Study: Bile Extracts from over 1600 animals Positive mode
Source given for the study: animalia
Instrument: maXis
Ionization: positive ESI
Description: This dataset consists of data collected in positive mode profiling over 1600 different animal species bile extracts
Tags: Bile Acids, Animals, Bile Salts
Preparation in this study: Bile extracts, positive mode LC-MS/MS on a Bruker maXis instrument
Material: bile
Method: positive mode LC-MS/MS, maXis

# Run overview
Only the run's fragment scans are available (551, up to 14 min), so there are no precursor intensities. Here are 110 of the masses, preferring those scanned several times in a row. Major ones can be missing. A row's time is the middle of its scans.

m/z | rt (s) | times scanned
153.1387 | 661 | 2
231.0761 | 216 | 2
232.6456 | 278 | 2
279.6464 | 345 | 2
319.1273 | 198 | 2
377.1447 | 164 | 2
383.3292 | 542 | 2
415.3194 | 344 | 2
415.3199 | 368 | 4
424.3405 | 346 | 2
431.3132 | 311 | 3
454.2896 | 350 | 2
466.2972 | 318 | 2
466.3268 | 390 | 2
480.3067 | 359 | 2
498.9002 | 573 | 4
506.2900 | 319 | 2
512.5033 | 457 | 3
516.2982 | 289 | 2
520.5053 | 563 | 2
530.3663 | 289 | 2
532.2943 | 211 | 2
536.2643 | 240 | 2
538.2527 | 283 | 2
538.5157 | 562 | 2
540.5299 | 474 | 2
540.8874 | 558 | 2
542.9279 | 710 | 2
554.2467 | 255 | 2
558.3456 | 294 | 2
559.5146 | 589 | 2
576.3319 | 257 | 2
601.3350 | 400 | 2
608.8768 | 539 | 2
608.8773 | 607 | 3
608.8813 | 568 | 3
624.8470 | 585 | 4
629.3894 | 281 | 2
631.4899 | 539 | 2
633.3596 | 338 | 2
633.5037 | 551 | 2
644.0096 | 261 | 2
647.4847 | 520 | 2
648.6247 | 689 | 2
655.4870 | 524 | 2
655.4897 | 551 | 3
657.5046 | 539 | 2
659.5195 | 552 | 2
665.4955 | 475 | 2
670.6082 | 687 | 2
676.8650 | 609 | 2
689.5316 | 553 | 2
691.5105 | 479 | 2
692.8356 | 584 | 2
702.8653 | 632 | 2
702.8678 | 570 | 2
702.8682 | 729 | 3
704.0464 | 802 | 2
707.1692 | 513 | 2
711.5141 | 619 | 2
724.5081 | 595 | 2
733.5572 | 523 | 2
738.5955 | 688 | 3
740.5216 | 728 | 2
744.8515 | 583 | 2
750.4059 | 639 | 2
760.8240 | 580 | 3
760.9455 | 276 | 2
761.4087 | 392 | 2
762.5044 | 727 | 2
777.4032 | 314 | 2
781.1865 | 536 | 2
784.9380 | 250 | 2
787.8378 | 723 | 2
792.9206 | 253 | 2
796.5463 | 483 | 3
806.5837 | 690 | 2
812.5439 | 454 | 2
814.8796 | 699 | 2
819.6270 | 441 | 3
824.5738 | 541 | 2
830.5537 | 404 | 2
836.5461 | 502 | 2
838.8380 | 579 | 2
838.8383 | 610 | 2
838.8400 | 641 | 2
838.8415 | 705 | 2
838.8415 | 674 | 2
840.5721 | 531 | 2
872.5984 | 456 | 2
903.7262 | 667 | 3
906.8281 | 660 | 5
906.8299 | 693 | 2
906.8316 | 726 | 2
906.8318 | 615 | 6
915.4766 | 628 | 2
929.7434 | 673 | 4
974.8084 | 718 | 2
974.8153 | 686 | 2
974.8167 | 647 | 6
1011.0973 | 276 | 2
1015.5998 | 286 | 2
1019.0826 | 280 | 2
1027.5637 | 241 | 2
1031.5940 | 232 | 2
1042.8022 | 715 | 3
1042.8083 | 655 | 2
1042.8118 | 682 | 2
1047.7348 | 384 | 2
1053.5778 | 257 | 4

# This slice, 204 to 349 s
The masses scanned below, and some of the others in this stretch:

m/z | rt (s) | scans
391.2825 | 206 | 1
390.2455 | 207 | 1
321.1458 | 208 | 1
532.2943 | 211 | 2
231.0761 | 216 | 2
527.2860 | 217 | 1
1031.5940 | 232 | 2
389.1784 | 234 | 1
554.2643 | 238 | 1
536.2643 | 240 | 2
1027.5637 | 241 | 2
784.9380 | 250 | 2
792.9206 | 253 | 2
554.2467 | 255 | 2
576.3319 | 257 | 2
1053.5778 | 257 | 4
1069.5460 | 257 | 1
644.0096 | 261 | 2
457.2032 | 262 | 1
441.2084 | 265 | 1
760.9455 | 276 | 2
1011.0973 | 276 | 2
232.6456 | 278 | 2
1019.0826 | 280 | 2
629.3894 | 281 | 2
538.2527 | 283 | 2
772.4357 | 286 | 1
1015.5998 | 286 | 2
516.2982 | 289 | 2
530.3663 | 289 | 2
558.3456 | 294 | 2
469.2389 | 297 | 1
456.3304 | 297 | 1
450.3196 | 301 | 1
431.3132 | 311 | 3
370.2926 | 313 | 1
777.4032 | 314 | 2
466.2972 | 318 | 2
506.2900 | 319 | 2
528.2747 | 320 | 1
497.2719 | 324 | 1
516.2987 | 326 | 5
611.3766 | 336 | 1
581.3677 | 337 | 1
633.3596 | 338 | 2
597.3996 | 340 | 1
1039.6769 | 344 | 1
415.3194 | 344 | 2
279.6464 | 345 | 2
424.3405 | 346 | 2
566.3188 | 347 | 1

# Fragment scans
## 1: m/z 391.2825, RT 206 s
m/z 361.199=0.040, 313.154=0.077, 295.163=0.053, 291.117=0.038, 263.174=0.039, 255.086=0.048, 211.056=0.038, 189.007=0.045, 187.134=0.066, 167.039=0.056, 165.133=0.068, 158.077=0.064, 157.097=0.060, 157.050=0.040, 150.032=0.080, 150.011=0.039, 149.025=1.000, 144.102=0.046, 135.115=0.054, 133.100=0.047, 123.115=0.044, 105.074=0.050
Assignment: The ion is C24H39O4+. Some main peaks are unassigned, so the spectrum may be mixed.

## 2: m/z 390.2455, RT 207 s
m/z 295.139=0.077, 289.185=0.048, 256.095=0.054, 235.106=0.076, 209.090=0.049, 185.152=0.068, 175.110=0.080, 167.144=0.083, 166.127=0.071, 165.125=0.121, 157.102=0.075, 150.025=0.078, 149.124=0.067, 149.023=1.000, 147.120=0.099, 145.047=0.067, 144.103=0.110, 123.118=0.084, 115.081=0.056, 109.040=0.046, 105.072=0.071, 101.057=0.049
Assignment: Small ions: 144.103 C7H14NO2+, 123.118 C9H15+. No formula scored well. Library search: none.

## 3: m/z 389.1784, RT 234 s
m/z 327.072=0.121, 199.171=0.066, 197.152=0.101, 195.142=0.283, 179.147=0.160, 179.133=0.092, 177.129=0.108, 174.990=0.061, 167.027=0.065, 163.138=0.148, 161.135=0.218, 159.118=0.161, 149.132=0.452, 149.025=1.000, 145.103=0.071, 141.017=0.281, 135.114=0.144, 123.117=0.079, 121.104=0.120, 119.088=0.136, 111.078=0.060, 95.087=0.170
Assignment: Small ions: 123.117 C9H15+, 95.087 C7H11+. No formula scored well. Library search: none.

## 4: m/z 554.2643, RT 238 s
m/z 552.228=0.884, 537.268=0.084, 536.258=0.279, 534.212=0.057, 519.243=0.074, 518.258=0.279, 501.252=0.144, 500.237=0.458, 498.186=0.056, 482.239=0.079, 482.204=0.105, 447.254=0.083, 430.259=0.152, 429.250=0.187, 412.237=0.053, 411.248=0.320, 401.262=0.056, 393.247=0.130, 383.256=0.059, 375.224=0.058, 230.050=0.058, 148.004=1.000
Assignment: Neutral losses: H2O to 536.258, 3 H2O to 500.237. No formula scored well. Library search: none.

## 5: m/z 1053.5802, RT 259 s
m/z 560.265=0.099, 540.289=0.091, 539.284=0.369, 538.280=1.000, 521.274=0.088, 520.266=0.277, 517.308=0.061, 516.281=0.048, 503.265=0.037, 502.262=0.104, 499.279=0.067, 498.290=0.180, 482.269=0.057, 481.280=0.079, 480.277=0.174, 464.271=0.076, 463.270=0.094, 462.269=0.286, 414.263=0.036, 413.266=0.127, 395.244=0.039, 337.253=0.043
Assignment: The ion is C52H90N2NaO14S2+. Some main peaks are unassigned, so the spectrum may be mixed.

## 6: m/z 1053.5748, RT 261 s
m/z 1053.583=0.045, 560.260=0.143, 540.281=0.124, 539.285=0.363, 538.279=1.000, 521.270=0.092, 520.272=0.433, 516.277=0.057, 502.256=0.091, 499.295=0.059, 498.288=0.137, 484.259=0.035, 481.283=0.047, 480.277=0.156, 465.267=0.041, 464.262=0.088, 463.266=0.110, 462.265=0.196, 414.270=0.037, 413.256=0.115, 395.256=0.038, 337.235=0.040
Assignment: The ion is C52H90N2NaO14S2+. Some main peaks are unassigned, so the spectrum may be mixed.

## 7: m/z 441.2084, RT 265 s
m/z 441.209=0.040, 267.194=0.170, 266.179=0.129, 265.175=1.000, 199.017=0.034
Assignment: Ion C20H34NaO9+, likely [M+Na]+ of C20H34O9; structure open.
Assigned peaks: m/z 441.209 precursor | m/z 265.175 C14H26NaO3+

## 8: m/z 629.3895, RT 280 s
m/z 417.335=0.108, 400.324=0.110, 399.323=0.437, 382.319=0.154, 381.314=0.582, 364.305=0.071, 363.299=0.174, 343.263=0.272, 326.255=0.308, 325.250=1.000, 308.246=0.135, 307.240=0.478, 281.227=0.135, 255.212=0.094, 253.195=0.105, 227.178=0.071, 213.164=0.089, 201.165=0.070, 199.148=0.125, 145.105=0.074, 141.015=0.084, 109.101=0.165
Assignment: Tentative composition C33H57O11+. This scan alone may not settle the call.
Assigned peaks: m/z 417.335 C27H45O3+ | m/z 399.323 C27H43O2+ | m/z 343.263 C23H35O2+ | m/z 325.250 C23H33O+ | m/z 307.240 C23H31+ | m/z 281.227 C21H29+ | m/z 255.212 C19H27+ | m/z 253.195 C19H25+ | m/z 227.178 C17H23+ | m/z 213.164 C16H21+ | m/z 201.165 C15H21+ | m/z 199.148 C15H19+ | m/z 109.101 C8H13+

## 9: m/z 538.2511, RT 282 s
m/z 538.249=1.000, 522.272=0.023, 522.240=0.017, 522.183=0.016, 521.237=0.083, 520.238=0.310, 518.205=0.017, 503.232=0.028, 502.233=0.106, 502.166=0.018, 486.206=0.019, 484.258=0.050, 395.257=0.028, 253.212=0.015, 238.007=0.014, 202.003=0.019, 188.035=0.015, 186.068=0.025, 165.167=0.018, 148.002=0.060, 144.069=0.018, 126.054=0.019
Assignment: Neutral losses: H2O to 520.238, 2 H2O to 502.233. Candidate ion formulas, none certain: C29H36N3O7+ 0.21; C26H42ClNNaO7+ 0.09. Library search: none.

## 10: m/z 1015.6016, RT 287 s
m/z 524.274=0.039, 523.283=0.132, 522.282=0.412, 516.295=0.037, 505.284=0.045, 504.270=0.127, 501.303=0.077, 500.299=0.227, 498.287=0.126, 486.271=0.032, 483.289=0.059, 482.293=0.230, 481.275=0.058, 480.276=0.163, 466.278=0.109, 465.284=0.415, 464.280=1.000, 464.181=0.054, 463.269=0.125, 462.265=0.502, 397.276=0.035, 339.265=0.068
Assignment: Tentative composition C54H88NaO16+. This ion alone may not settle the call.

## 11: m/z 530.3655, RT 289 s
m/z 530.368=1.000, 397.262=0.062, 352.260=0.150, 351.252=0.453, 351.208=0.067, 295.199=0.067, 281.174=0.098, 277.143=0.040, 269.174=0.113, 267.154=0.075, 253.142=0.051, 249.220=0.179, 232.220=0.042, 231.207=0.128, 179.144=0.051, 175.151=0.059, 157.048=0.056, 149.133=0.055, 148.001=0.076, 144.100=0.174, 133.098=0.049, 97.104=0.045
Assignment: No formula scored well. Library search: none.

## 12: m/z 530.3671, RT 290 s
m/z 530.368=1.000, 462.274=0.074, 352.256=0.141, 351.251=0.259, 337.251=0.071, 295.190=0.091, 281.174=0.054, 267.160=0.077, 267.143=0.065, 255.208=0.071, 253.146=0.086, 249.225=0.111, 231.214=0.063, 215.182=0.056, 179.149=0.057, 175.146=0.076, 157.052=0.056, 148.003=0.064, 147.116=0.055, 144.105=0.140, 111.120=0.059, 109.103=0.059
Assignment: Tentative composition C28H52NO8+. This ion alone may not settle the call.
Assigned peaks: m/z 530.368 precursor | m/z 351.251 C21H35O4+ | m/z 295.190 C17H27O4+ | m/z 281.174 C16H25O4+ | m/z 267.160 C15H23O4+ | m/z 267.143 C11H23O7+ | m/z 255.208 C19H27+ | m/z 175.146 C13H19+ | m/z 147.116 C11H15+ | m/z 109.103 C8H13+

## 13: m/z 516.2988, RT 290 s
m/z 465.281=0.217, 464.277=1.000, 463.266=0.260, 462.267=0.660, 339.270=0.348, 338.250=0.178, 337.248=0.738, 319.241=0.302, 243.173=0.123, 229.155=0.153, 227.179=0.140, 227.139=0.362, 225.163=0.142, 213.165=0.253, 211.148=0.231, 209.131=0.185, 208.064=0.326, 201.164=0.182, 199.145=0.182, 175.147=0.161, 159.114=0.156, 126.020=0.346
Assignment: The ion is C26H46NO7S+. Likely class: Steroids and steroid derivatives.
Assigned peaks: m/z 462.267 C26H40NO4S+ (loss of 3 H2O) | m/z 319.241 C24H31+ | m/z 243.173 C17H23O+ | m/z 227.179 C17H23+ | m/z 225.163 C17H21+ | m/z 211.148 C16H19+ | m/z 209.131 C16H17+ | m/z 208.064 C7H14NO4S+ | m/z 201.164 C15H21+ | m/z 175.147 C13H19+ | m/z 126.020 C2H8NO3S+

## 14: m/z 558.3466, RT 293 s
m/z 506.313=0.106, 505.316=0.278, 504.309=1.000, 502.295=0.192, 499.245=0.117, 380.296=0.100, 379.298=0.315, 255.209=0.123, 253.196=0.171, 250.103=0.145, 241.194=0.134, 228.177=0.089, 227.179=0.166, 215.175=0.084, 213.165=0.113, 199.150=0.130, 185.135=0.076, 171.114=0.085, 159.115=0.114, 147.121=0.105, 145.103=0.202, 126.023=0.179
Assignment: [M+H]+ of C29H51NO7S; a weak lead is CC(CCCC(C)C1CCC2C3C(O)CC4CC(O)CCC4(C)C3CC(O)C12C)C(=O)NCCS(=O)(=O)O or something close to it. Likely class: Steroids and steroid derivatives.
Assigned peaks: m/z 505.316 C26H49O7S+ (loss of C3H3N) | m/z 504.309 C29H46NO4S+ (loss of 3 H2O) | m/z 255.209 C19H27+ | m/z 241.194 C18H25+ | m/z 227.179 C17H23+ | m/z 185.135 C11H21S+ | m/z 159.115 C12H15+ | m/z 147.121 C8H19S+ | m/z 145.103 C8H17S+ | m/z 126.023 C2H8NO3S+
Candidates for C29H51NO7S [M+H]+, with the chance of each: CC(CCCC(C)C1CCC2C3C(O)CC4CC(O)CCC4(C)C3CC(O)C12C)C(=O)NCCS(=O)(=O)O 0.40 | CC(CCCC(C)C1CCC2C3C(O)CC4CC(O)CC(O)C4(C)C3CCC12C)C(=O)NCCS(=O)(=O)O 0.06 | not listed 0.54

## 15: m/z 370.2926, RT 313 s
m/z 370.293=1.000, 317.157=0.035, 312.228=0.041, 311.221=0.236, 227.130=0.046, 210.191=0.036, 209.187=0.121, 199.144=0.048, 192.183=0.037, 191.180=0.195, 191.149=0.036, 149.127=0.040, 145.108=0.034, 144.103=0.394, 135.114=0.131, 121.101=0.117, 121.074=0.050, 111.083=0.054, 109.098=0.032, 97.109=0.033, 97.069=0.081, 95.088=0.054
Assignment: The ion is C21H40NO4+. Likely class: Fatty Acyls.
Assigned peaks: m/z 370.293 precursor | m/z 311.221 C18H31O4+ (loss of C3H9N) | m/z 209.187 C14H25O+ | m/z 191.180 C14H23+ | m/z 144.103 C7H14NO2+ | m/z 121.101 C9H13+

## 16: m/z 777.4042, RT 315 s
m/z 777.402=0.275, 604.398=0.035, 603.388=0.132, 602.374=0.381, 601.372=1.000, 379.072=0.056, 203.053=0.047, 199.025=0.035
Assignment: Tentative composition C39H62NaO14+.

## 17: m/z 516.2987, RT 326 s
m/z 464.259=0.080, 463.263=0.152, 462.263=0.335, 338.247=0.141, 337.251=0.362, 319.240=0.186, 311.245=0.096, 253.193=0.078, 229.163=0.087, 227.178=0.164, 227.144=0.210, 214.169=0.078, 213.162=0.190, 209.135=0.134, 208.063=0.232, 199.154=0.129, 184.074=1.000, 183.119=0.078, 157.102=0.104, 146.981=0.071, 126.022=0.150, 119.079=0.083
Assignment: No formula scored well. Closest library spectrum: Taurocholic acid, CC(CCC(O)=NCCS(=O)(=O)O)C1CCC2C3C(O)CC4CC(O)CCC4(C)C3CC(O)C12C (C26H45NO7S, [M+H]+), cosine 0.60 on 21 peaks; too weak to name it. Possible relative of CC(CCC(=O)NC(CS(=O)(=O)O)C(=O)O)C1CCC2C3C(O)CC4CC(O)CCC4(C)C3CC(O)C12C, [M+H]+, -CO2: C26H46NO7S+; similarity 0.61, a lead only.

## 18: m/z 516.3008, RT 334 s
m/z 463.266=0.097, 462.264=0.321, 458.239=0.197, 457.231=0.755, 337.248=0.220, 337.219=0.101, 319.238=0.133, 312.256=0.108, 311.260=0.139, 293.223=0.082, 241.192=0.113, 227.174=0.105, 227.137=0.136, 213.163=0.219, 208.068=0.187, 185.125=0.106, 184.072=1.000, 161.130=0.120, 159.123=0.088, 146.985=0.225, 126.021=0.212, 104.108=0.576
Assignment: Neutral losses: C3H9N to 457.231. Small ions: 104.108 C5H14NO+. Often a marker: 104.108 (choline); isomers are possible. No formula scored well. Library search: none.

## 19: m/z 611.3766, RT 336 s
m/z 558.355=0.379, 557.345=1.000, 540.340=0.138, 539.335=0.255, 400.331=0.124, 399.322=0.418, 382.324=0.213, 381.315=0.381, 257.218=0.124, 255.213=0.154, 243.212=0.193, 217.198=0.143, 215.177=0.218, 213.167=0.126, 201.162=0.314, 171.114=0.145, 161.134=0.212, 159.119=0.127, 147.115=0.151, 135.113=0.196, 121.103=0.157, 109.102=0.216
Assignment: The ion is C33H55O10+. Likely class: Steroids and steroid derivatives.
Assigned peaks: m/z 557.345 C33H49O7+ (loss of 3 H2O) | m/z 539.335 C33H47O6+ | m/z 399.322 C27H43O2+ | m/z 381.315 C27H41O+ | m/z 255.213 C19H27+ | m/z 243.212 C18H27+ | m/z 215.177 C16H23+ | m/z 201.162 C15H21+ | m/z 161.134 C12H17+ | m/z 109.102 C8H13+

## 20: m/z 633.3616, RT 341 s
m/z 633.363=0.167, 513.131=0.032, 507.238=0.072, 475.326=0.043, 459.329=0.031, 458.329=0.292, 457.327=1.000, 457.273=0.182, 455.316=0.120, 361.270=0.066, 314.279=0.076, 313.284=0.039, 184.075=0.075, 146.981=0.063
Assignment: Tentative composition C33H54NaO10+. This ion alone may not settle the call.
Assigned peaks: m/z 633.363 precursor | m/z 457.327 C27H46NaO4+ | m/z 457.273 C22H42NaO8+

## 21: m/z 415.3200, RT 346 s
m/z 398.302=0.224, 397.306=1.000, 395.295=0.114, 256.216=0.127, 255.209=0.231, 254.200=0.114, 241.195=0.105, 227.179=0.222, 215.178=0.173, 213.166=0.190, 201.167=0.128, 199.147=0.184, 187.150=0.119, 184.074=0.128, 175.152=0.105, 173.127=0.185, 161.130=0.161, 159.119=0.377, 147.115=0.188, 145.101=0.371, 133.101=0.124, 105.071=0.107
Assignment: [M+H-2H2O]+ of C27H46O5; probably trihydroxycholestanoic acid, CC(CCCC(C)C1CCC2C3C(O)CC4CC(O)CCC4(C)C3CC(O)C12C)C(=O)O or a near isomer. Likely class: Steroids and steroid derivatives.
Assigned peaks: m/z 397.306 C27H41O2+ (loss of H2O) | m/z 255.209 C19H27+ | m/z 241.195 C18H25+ | m/z 227.179 C17H23+ | m/z 215.178 C16H23+ | m/z 199.147 C15H19+ | m/z 145.101 C11H13+ | m/z 133.101 C10H13+ | m/z 105.071 C8H9+
Candidates for C27H46O5 [M+H-2H2O]+, with the chance of each: trihydroxycholestanoic acid, CC(CCCC(C)C1CCC2C3C(O)CC4CC(O)CCC4(C)C3CC(O)C12C)C(=O)O 0.20 | CC(CCCC(C)C1CC(O)C2C3C(O)CC4CC(O)CCC4(C)C3CCC12C)C(=O)O 0.06 | CCC1C(O)C2C(CC(O)C3(C)C(C(C)CC(C)C(=O)O)CCC23)C2(C)CCC(O)CC12 0.04 | not listed 0.70

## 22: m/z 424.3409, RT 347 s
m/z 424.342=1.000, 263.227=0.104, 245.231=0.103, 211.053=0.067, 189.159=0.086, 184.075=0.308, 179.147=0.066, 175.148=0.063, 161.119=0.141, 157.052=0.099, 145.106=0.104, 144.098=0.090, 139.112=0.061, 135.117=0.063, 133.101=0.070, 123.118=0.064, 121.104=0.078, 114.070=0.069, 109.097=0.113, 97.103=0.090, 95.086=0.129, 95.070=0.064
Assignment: Small ions: 135.117 C10H15+, 123.118 C9H15+, 95.086 C7H11+. No formula scored well. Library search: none.

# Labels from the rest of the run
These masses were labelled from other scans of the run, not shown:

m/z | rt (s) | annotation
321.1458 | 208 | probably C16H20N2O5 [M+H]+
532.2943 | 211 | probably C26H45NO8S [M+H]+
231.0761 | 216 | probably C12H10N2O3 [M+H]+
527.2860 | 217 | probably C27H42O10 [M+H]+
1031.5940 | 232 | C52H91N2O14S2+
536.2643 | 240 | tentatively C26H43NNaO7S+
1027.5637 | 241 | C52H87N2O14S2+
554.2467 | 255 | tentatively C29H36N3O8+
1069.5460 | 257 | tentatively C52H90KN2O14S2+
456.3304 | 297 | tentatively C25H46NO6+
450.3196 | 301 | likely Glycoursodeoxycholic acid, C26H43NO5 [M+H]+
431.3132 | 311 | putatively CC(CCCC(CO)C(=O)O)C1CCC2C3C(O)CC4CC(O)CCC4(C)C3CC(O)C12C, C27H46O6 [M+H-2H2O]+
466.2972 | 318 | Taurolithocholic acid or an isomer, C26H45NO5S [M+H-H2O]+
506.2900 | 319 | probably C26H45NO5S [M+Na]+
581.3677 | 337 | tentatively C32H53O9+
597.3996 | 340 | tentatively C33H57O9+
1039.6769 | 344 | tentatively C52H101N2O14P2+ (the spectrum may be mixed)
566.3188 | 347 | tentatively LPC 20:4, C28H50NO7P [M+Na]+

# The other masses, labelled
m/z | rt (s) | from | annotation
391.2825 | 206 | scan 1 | probably C24H39O4+ (the spectrum may be mixed)
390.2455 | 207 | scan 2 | unassigned
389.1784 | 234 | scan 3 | unassigned
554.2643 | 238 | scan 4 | unassigned
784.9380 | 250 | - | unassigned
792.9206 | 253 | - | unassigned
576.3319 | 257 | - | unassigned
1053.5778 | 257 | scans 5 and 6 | probably C52H90N2NaO14S2+ (the spectrum may be mixed)
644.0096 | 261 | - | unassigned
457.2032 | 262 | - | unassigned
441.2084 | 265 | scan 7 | probably C20H34O9 [M+Na]+
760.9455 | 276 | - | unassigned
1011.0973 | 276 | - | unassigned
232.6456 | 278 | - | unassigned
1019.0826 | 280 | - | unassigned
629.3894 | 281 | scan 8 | tentatively C33H57O11+
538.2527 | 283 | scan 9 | unassigned
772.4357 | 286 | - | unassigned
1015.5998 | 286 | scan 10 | tentatively C54H88NaO16+
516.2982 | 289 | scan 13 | C26H46NO7S+
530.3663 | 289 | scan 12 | tentatively C28H52NO8+
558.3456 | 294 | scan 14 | tentatively CC(CCCC(C)C1CCC2C3C(O)CC4CC(O)CCC4(C)C3CC(O)C12C)C(=O)NCCS(=O)(=O)O or an isomer, C29H51NO7S [M+H]+
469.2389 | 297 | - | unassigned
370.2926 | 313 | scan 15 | C21H40NO4+
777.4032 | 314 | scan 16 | tentatively C39H62NaO14+
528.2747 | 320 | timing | probably [M+2Na-H]+ of the molecule that gives 506.2900 (C26H45NO5S)
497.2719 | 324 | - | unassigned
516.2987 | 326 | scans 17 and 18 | unassigned
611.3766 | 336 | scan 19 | C33H55O10+
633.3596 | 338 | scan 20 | tentatively C33H54NaO10+
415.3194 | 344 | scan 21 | likely trihydroxycholestanoic acid or an isomer, C27H46O5 [M+H-2H2O]+
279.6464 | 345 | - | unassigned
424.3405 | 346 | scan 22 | unassigned

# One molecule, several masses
- At 319 s, 2 masses probably come from one molecule, C26H45NO5S: 506.2900 [M+Na]+ and 528.2747 [M+2Na-H]+.